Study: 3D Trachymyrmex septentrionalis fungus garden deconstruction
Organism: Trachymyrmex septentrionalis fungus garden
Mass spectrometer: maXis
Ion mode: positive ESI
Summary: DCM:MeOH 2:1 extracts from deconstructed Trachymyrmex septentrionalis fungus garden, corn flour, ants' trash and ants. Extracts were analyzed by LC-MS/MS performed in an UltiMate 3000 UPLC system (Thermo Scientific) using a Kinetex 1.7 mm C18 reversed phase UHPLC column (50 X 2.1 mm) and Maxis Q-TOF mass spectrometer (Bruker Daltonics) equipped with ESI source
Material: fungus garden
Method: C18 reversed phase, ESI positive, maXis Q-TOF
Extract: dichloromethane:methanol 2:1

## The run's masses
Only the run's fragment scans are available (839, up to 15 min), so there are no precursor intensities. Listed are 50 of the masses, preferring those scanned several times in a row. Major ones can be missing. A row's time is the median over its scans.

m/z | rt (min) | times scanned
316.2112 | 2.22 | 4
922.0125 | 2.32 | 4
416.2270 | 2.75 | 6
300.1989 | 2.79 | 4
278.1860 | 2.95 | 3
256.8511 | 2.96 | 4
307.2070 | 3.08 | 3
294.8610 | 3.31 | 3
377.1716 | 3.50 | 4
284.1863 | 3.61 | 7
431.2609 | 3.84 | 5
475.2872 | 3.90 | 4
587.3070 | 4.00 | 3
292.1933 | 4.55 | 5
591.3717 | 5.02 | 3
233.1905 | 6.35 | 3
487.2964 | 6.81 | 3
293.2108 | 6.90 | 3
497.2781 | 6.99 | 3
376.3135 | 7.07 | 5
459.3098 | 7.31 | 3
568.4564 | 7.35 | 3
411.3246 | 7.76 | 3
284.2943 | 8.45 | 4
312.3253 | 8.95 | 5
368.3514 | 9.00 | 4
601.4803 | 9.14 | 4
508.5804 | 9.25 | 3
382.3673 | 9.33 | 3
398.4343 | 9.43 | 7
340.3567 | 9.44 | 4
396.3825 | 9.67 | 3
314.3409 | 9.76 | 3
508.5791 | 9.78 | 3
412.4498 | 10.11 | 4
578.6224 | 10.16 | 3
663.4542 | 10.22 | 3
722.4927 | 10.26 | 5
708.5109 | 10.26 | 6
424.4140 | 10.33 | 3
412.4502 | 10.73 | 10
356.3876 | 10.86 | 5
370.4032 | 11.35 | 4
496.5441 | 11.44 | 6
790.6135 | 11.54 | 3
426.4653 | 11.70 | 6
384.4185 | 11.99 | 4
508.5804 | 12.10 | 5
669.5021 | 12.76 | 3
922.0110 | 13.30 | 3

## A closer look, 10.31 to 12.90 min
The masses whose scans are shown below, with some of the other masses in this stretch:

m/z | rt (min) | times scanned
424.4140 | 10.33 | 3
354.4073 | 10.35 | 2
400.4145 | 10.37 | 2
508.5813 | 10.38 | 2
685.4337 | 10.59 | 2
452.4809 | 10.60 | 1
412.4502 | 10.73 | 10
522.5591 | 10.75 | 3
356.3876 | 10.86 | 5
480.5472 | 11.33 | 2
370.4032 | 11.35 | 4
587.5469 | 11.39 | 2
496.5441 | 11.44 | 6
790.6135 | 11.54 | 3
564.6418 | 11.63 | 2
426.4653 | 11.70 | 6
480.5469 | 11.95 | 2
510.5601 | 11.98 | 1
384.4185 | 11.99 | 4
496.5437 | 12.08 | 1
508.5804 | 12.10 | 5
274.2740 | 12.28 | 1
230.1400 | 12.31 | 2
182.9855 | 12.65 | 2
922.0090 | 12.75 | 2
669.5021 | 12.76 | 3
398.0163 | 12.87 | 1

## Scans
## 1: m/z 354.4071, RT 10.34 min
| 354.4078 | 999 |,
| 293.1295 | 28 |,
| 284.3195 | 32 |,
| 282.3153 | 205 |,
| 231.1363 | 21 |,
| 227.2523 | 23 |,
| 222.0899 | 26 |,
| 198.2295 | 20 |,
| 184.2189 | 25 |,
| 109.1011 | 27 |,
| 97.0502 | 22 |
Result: Candidate ion formulas, none certain: C24H52N+, score 0.29. Fragments with one fitting formula: 109.1011 C8H13+, 97.0502 C3H5N4+.

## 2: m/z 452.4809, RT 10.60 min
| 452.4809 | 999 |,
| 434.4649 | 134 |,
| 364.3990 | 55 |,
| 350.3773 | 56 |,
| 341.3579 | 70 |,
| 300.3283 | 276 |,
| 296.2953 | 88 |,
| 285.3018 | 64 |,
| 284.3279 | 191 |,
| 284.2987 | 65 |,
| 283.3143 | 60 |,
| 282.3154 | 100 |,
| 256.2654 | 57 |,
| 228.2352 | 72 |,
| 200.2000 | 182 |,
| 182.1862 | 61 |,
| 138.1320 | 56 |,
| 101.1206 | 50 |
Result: Tentative composition C30H62NO+. This scan alone may not settle the call.

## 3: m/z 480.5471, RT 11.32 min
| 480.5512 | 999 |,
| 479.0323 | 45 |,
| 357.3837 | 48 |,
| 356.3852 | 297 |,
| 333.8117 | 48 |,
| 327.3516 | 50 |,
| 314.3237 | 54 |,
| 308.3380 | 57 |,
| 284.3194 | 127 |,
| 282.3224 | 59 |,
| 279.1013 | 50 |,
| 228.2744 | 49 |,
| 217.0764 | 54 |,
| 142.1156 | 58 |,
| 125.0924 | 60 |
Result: Tentative composition C33H70N+. This scan alone may not settle the call.

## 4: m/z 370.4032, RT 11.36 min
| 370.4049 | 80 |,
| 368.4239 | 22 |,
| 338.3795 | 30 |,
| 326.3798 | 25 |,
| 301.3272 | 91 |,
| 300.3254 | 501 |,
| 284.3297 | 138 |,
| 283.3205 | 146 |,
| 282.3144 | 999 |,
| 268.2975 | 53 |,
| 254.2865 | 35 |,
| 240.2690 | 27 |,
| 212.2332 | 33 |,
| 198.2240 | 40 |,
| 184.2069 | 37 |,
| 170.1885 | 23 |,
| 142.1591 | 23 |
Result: Tentative composition C24H52NO+. This scan alone may not settle the call.

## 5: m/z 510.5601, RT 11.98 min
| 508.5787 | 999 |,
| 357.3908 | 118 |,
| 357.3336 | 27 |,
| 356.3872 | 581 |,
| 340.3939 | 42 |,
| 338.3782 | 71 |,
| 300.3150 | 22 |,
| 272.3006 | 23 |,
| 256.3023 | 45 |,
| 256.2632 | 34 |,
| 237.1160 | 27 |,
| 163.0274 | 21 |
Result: Tentative composition C34H72NO+. This scan alone may not settle the call. Some main peaks are unassigned, so the spectrum may be mixed.

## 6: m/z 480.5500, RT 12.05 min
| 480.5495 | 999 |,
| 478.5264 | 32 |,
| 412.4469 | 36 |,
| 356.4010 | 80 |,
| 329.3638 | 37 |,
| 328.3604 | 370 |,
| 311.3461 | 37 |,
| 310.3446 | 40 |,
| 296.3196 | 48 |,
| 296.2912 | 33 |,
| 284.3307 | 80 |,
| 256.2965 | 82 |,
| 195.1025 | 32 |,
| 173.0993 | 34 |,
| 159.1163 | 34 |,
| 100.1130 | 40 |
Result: Tentative composition C33H70N+.

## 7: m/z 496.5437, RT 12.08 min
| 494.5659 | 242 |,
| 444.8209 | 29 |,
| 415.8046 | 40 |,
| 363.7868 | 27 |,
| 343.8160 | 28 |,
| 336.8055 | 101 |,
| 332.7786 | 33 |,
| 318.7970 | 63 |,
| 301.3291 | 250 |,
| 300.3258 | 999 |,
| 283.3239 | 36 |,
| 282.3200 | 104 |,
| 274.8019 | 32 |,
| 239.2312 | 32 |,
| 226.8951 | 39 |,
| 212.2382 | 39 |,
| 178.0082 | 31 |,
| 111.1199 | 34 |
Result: Tentative composition C33H70NO+. This scan alone may not settle the call.
Fragment ions:
m/z 300.3258 C19H42NO+

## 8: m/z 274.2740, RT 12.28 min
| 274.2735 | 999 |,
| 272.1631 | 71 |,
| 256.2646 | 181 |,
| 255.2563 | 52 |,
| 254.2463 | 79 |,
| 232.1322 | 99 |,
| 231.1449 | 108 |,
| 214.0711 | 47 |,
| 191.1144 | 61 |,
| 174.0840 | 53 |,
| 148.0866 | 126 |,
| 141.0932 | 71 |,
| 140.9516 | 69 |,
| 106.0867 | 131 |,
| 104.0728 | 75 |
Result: The ion is C16H36NO2+.

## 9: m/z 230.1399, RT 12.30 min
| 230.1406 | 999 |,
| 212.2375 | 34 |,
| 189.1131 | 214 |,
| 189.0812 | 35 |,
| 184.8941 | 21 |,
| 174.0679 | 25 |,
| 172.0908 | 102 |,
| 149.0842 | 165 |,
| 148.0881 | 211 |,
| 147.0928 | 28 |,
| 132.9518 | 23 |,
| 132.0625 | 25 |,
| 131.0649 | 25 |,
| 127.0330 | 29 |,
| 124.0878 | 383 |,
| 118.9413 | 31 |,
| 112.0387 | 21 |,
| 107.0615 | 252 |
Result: Tentative composition C12H16N5+. Another ion of the same compound would help confirm this.
Fragment ions:
m/z 107.0615 C6H7N2+
m/z 124.0878 C6H10N3+
m/z 147.0928 C9H11N2+ (loss of C3H5N3)
m/z 148.0881 C8H10N3+ (loss of C4H6N2)
m/z 189.1131 C10H13N4+ (loss of C2H3N)
m/z 230.1406 C12H16N5+ precursor

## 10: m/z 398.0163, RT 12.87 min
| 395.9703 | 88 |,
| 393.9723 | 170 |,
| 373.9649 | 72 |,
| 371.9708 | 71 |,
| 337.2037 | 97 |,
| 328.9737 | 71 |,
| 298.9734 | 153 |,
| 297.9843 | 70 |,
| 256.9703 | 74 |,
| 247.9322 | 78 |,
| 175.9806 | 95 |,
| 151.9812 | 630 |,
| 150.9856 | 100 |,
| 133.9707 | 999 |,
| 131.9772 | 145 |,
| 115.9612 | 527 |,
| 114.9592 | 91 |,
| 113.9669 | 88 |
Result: Likely inorganic or metal-containing ion.

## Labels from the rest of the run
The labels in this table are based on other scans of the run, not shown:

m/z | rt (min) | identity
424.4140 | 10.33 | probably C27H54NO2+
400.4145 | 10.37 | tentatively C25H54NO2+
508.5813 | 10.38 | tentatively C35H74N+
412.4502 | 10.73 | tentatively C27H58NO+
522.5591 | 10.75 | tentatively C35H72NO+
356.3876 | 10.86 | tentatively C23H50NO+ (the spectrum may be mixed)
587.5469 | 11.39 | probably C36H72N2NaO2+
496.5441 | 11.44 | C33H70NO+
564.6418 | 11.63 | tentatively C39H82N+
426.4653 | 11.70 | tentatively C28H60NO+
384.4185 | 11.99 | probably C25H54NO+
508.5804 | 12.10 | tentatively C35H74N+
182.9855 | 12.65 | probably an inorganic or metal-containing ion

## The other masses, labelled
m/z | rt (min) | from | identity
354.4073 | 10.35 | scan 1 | unknown
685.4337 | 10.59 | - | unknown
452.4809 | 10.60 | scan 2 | tentatively C30H62NO+
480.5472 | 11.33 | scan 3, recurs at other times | tentatively C33H70N+ (perhaps background, or a peak's tail)
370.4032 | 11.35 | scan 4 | tentatively C24H52NO+
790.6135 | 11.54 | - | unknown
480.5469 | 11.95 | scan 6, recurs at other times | tentatively C33H70N+ (perhaps background, or a peak's tail)
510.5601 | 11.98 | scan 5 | tentatively C34H72NO+ (the spectrum may be mixed)
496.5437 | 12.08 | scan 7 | tentatively C33H70NO+
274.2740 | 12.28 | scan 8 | probably C16H36NO2+
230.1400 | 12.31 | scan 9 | tentatively C12H16N5+
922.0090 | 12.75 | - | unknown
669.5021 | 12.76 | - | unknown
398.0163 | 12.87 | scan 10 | probably an inorganic or metal-containing ion